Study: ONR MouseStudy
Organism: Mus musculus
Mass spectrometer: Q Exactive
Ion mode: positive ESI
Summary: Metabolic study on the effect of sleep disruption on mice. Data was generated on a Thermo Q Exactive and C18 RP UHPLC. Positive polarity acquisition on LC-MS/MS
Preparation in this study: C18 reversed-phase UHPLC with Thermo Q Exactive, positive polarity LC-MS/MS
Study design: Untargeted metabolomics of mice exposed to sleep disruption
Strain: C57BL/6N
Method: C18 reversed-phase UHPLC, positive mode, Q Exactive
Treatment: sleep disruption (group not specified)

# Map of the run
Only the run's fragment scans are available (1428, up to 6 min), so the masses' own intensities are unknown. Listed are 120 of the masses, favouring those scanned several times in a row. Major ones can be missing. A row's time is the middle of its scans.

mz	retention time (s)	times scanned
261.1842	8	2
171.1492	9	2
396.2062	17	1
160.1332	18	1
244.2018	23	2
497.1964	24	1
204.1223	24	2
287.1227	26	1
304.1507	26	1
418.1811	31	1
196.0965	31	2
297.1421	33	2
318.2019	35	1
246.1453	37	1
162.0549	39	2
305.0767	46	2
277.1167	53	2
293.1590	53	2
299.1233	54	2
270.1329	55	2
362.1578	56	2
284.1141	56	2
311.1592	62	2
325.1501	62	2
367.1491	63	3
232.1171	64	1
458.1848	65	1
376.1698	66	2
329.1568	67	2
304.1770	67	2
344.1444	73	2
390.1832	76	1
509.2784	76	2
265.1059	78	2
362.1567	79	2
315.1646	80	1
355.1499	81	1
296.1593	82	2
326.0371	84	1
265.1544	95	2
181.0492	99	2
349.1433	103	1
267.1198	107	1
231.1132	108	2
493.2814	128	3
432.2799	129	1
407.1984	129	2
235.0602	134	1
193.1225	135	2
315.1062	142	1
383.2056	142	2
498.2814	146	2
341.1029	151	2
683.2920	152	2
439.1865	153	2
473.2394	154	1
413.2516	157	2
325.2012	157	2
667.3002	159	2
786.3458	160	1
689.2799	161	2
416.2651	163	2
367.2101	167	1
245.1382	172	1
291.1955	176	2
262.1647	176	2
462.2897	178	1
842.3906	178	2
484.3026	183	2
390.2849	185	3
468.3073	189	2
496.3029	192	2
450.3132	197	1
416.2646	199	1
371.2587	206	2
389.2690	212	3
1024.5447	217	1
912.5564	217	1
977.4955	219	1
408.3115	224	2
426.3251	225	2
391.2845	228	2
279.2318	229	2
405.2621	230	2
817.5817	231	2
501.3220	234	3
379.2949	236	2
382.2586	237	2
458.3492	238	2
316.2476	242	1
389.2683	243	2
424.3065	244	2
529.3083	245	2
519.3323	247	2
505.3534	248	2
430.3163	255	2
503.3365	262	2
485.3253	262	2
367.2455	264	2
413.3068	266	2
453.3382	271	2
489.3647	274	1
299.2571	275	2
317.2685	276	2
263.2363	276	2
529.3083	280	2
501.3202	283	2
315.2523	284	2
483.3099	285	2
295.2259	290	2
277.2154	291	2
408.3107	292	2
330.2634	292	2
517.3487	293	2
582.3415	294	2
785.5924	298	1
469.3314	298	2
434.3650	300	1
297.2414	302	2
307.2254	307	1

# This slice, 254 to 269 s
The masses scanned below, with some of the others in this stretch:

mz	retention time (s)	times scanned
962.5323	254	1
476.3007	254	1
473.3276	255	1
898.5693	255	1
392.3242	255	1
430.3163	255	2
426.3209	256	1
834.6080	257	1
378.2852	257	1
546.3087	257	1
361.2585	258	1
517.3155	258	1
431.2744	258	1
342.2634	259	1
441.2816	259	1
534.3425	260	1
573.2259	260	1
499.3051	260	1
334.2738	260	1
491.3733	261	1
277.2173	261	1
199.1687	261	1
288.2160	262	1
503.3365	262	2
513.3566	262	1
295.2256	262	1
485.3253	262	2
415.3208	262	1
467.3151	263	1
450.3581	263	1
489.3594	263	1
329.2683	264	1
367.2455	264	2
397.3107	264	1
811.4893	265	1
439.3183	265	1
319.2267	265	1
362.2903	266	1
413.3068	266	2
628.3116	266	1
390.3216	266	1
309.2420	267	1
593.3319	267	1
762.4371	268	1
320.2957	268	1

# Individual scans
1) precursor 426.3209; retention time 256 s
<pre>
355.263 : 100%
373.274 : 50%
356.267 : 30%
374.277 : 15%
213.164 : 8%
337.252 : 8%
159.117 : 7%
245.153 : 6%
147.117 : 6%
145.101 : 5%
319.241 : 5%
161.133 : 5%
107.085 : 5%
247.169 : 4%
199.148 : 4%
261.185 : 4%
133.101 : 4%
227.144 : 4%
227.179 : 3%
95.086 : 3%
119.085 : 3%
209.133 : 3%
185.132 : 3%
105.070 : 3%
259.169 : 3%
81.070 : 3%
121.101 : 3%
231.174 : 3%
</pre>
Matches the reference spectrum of cholic acid. Formula C24H40O5, ion [M+NH4]+, structure C1CC2C3C(O)CC4CC(O)CCC4(C)C3CC(O)C2(C)C1C(C)CCC(=O)O. Class: Steroids and steroid derivatives.

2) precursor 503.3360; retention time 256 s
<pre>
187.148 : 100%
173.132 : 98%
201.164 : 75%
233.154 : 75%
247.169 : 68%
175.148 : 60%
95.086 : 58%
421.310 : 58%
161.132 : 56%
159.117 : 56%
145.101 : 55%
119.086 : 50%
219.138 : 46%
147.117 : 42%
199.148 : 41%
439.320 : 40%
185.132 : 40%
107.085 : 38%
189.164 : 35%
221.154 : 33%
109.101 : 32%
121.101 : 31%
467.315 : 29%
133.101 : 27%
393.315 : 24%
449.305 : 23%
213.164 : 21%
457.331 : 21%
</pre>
C30H46O6, [M+H]+: ilexgeninA or an isomer (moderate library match). CC1CCC2(C(=O)O)CCC3(C)C(=CCC4C5(C)CCC(O)C(C)(C(=O)O)C5CCC43C)C2C1(C)O. Class: Prenol lipids.

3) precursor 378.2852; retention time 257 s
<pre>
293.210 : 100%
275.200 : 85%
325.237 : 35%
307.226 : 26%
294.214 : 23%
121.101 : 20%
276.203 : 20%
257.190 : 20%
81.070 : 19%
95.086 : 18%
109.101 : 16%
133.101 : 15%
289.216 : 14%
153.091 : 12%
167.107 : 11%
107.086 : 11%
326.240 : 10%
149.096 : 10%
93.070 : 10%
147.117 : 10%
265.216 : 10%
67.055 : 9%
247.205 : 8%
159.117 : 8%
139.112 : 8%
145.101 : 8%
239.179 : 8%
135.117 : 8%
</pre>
C19H40NO6+; most likely C19H36O6 as [M+NH4]+. No structure assigned. Estimated probability 0.99. Likely class: Fatty Acyls.

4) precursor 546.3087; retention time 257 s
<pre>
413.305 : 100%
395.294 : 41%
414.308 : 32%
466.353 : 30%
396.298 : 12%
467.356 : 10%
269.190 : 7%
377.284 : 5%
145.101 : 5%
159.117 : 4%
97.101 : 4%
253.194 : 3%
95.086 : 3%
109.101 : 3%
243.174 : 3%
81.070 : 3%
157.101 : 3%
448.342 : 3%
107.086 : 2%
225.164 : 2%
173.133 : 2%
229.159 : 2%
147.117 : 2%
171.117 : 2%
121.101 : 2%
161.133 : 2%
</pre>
Neutral losses: SO3 to 466.353. The ion is C27H48NO8S+.

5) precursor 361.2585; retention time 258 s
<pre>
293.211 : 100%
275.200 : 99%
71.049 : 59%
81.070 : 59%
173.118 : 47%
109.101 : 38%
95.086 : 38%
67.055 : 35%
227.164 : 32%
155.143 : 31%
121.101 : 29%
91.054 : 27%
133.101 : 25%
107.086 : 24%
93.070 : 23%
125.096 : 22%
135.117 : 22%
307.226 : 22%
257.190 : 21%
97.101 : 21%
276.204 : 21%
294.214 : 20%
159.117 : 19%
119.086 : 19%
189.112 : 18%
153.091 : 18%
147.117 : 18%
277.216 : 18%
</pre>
Elutes with scan 3, and the two masses fit one molecule, C19H36O6, as [M+NH4]+ there and [M+H]+ here. Neutral losses: 3 H2O to 307.226. Tentatively the lipid FA 18:1;O4 methyl ester (C19H36O6, [M+H]+). Estimated probability 0.58.

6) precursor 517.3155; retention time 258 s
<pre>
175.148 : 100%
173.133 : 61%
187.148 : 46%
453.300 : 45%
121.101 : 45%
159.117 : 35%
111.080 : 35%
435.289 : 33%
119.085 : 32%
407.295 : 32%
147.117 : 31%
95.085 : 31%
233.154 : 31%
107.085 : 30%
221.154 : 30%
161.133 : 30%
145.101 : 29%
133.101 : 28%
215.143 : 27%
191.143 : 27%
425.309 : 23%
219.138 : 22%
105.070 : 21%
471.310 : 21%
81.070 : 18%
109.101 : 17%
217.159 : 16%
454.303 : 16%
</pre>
Peaks explained: 453.300 C29H41O4+, 187.148 C14H19+, 175.148 C13H19+, 173.133 C13H17+. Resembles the [M+H]+ spectrum of ilexgeninA (CC1CCC2(C(=O)O)CCC3(C)C(=CCC4C5(C)CCC(O)C(C)(C(=O)O)C5CCC43C)C2C1(C)O, m/z 503.3367); the precursor differs by +O -H2. (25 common, 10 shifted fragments) So [M+H]+ of C30H44O7. Most simply CH2 oxidized to a carbonyl, position undetermined. The link is tentative.

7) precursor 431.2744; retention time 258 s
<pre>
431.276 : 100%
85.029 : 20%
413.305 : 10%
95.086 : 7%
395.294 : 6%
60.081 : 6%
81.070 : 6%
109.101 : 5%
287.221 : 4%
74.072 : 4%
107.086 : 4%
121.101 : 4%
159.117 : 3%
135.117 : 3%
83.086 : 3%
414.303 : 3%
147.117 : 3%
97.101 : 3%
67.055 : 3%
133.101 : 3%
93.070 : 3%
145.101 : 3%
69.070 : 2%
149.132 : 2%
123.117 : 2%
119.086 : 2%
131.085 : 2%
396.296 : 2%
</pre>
Appears at about the same time as scan 1, and together they fit one molecule, C24H40O5, as [M+NH4]+ there and [M+Na]+ here. Going by this scan only: [M+Na]+ of C24H40O5; a weak lead is Muricholic acid, CC(CCC(=O)O)C1CCC2C3C(O)C(O)C4CC(O)CCC4(C)C3CCC12C or something close to it. A better scan would help confirm this. Estimated probability 0.56.
Chance of each structure for C24H40O5 [M+Na]+: 0.10 Muricholic acid, CC(CCC(=O)O)C1CCC2C3C(O)C(O)C4CC(O)CCC4(C)C3CCC12C; 0.06 3alpha,11beta,12beta-Trihydroxy-5beta-cholan-24-oic Acid, CC(CCC(=O)O)C1CCC2C3CCC4CC(O)CCC4(C)C3C(O)C(O)C12C; 0.04 1,3,12-Trihydroxycholan-24-oic acid, CC(CCC(=O)O)C1CCC2C3CCC4CC(O)CC(O)C4(C)C3CC(O)C12C; 0.03 3beta,5alpha,6beta-Trihydroxycholan-24-oic Acid, CC(CCC(=O)O)C1CCC2C3CC(O)C4(O)CC(O)CCC4(C)C3CCC12C; 0.77 not listed

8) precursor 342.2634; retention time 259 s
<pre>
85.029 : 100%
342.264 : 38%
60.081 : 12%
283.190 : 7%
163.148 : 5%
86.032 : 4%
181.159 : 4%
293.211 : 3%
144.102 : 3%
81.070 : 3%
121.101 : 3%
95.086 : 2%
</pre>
Fragment formulas: 283.190 C16H27O4+, 163.148 C12H19+, 85.029 C4H5O2+, 60.081 C3H10N+. Fragments are those of a acylcarnitine. Mass fits CAR 12:1, C19H35NO4, as [M+H]+. Double-bond position and branching are not determined.

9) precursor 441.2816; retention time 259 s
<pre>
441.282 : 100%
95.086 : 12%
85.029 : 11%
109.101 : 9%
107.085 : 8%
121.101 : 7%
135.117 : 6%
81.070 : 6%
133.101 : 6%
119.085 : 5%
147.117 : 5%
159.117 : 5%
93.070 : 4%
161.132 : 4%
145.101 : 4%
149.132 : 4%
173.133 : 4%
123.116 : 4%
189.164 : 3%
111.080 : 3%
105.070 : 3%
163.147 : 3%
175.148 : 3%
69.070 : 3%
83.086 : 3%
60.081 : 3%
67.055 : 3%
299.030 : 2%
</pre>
Low-mass fragments fit 135.117 C10H15+, 109.101 C8H13+, 107.085 C8H11+, 95.086 C7H11+, 85.029 C4H5O2+.

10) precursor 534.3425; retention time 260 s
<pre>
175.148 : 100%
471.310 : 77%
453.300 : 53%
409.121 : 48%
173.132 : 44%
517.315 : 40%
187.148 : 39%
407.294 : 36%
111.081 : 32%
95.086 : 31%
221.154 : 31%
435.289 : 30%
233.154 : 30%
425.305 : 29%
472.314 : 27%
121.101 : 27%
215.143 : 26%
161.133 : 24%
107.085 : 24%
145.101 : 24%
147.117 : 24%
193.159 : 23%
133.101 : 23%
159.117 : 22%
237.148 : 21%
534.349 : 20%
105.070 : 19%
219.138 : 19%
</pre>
Elutes with scan 6, and together they fit one molecule, C30H44O7, as [M+H]+ there and [M+NH4]+ here. So this ion is probably C30H48NO7+.

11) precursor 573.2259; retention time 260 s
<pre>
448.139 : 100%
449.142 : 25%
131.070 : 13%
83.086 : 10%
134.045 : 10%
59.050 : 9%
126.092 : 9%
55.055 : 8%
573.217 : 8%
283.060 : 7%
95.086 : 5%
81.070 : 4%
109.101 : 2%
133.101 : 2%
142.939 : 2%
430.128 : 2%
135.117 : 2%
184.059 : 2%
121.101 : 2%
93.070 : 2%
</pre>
Low-mass fragments fit 83.086 C6H11+, 59.050 C3H7O+, 55.055 C4H7+.

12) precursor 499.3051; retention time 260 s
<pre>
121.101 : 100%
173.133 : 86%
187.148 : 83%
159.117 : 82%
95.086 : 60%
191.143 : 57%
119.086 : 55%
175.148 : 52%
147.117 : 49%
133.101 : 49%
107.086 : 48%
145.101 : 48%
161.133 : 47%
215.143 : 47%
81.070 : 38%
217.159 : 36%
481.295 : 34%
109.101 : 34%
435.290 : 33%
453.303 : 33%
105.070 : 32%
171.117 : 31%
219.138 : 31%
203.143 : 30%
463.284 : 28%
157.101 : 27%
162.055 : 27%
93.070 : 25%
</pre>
Fragments: 187.148 C14H19+, 173.133 C13H17+, 159.117 C12H15+, 95.086 C7H11+. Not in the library, but it fragments like ilexgeninA (CC1CCC2(C(=O)O)CCC3(C)C(=CCC4C5(C)CCC(O)C(C)(C(=O)O)C5CCC43C)C2C1(C)O) offset by -4.0313 = -H4. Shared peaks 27, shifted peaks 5. That gives C30H42O6 ([M+H]+). The link is tentative.

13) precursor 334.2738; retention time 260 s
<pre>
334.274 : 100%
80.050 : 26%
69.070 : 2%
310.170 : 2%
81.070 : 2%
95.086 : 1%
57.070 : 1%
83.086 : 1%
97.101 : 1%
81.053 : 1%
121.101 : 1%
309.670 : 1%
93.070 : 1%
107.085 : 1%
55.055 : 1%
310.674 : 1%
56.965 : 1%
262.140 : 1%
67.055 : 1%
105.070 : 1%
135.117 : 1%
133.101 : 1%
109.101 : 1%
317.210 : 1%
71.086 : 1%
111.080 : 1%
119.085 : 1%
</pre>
[M]+ of C21H36NO2; a weak lead is 16-pyridin-1-ium-1-ylhexadecanoic acid, O=C(O)CCCCCCCCCCCCCCC[n+]1ccccc1 or something close to it. Estimated probability 0.60.

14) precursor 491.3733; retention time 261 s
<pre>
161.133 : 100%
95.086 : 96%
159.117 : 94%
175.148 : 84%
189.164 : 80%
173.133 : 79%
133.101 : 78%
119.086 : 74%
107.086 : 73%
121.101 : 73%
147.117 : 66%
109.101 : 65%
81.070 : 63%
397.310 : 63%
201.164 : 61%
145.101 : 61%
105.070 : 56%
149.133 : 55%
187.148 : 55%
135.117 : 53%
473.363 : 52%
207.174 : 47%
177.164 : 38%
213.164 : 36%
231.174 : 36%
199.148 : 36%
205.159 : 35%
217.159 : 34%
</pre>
The ion is C30H51O5+. Estimated probability 1.00. Likely class: Prenol lipids.

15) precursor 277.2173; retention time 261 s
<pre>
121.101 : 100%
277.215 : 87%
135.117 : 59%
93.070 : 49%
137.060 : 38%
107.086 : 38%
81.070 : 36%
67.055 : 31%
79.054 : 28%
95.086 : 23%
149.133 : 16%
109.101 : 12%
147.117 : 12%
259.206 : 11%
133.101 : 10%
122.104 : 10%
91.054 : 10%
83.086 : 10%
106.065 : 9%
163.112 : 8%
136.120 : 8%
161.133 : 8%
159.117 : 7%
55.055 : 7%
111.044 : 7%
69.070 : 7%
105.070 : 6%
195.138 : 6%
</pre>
Tentative composition C18H29O2+. Estimated probability 0.80.

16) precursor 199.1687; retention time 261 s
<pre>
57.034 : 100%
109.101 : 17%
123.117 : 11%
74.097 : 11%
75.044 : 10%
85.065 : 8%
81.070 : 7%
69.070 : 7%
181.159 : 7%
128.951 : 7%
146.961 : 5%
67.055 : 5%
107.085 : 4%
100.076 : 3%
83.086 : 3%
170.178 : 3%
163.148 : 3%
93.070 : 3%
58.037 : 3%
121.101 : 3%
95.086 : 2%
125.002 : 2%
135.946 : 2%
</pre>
C12H23O2+; most likely C12H22O2 as [M+H]+. No structure assigned. Estimated probability 0.81.

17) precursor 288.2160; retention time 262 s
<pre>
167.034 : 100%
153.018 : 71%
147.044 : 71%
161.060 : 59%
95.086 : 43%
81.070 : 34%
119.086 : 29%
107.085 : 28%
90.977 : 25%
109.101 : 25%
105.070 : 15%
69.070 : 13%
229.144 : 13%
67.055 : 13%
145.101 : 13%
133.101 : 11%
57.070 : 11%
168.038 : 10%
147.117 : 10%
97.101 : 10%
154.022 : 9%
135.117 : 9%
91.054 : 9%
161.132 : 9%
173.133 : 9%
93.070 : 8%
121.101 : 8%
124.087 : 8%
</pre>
Neutral losses: C3H9N to 229.144. The ion is C15H30NO4+. A better scan would help confirm this.

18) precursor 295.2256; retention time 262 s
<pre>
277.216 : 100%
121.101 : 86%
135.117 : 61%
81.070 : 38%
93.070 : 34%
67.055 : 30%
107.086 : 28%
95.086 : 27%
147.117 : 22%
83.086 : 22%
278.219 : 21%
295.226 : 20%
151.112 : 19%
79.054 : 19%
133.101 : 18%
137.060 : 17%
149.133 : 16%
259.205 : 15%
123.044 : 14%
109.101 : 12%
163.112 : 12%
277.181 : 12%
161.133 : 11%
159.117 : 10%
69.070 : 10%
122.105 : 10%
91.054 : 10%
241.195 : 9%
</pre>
Assigned ions: 277.216 C18H29O2+, 135.117 C10H15+, 81.070 C6H9+. The ion is C18H31O3+. Estimated probability 1.00.

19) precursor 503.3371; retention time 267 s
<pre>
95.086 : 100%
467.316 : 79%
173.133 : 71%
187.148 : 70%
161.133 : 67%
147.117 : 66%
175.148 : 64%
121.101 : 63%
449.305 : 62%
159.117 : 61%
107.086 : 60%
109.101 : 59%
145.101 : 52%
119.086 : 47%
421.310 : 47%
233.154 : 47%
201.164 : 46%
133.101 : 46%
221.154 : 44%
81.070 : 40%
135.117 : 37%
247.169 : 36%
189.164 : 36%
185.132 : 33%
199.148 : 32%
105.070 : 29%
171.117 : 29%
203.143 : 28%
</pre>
C30H47O6+; most likely C30H46O6 as [M+H]+. No structure assigned. Estimated probability 0.84.

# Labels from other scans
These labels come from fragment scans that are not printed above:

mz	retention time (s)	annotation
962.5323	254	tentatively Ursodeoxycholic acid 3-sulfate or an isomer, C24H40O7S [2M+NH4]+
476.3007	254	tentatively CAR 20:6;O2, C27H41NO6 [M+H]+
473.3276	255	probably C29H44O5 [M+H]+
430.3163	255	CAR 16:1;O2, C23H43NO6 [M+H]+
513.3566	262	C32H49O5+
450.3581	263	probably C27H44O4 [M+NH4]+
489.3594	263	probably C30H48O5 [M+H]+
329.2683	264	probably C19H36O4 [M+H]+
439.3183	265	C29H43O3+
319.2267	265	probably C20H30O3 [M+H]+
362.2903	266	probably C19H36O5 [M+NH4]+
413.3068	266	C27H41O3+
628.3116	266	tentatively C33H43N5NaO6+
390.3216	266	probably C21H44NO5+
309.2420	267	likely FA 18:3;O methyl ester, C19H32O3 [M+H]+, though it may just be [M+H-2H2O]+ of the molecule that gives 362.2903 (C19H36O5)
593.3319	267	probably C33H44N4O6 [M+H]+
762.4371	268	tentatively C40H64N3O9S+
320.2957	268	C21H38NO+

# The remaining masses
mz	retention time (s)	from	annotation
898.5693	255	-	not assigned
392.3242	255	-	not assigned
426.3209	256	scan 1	putatively cholic acid, C24H40O5 [M+NH4]+
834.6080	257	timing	probably [2M+NH4]+ of the molecule that gives 426.3209 (putatively cholic acid)
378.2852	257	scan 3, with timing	probably [M+NH4]+ of the molecule that gives 361.2585 (tentatively FA 18:1;O4 methyl ester)
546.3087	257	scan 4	probably C27H48NO8S+
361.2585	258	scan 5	tentatively FA 18:1;O4 methyl ester, C19H36O6 [M+H]+
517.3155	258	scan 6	probably C30H44O7 [M+H]+
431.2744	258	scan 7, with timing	tentatively Muricholic acid or an isomer, C24H40O5 [M+Na]+, though it may just be [M+Na]+ of the molecule that gives 426.3209 (putatively cholic acid)
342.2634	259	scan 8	CAR 12:1, C19H35NO4 [M+H]+
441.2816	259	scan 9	not assigned
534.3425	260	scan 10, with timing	probably [M+NH4]+ of the molecule that gives 517.3155 (C30H44O7)
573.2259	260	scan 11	not assigned
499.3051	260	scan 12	probably C30H42O6 [M+H]+
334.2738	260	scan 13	tentatively 16-pyridin-1-ium-1-ylhexadecanoic acid or an isomer, C21H36NO2 [M]+
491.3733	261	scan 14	C30H51O5+
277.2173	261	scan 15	tentatively C18H29O2+
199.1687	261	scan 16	probably C12H22O2 [M+H]+
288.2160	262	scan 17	probably C15H30NO4+
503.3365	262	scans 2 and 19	tentatively ilexgeninA or an isomer, C30H46O6 [M+H]+
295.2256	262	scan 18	C18H31O3+
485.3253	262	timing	probably [M+H-H2O]+ of the molecule that gives 503.3365 (tentatively ilexgeninA or an isomer)
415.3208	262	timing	probably [M+H-H2O]+ of the molecule that gives 450.3581 (C27H44O4)
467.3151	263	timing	probably [M+H-2H2O]+ of the molecule that gives 503.3365 (tentatively ilexgeninA or an isomer)
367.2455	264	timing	probably [M+Na]+ of the molecule that gives 362.2903 (C19H36O5)
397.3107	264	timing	probably [M+H-2H2O]+ of the molecule that gives 450.3581 (C27H44O4)
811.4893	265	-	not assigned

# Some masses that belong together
- At 256 s, 2 masses probably come from one molecule, putatively cholic acid (C24H40O5): 426.3209 [M+NH4]+ and 834.6080 [2M+NH4]+.
- At 258 s, 2 masses probably come from one molecule, tentatively FA 18:1;O4 methyl ester (C19H36O6): 361.2585 [M+H]+ and 378.2852 [M+NH4]+.
- At 258 s, 2 masses probably come from one molecule, C30H44O7: 517.3155 [M+H]+ and 534.3425 [M+NH4]+.
- At 262 s, 3 masses probably come from one molecule, tentatively ilexgeninA or an isomer (C30H46O6): 503.3365 [M+H]+, 485.3253 [M+H-H2O]+ and 467.3151 [M+H-2H2O]+.
- At 263 s, 3 masses probably come from one molecule, C27H44O4: 450.3581 [M+NH4]+, 415.3208 [M+H-H2O]+ and 397.3107 [M+H-2H2O]+.
- At 266 s, 2 masses probably come from one molecule, C19H36O5: 362.2903 [M+NH4]+ and 367.2455 [M+Na]+.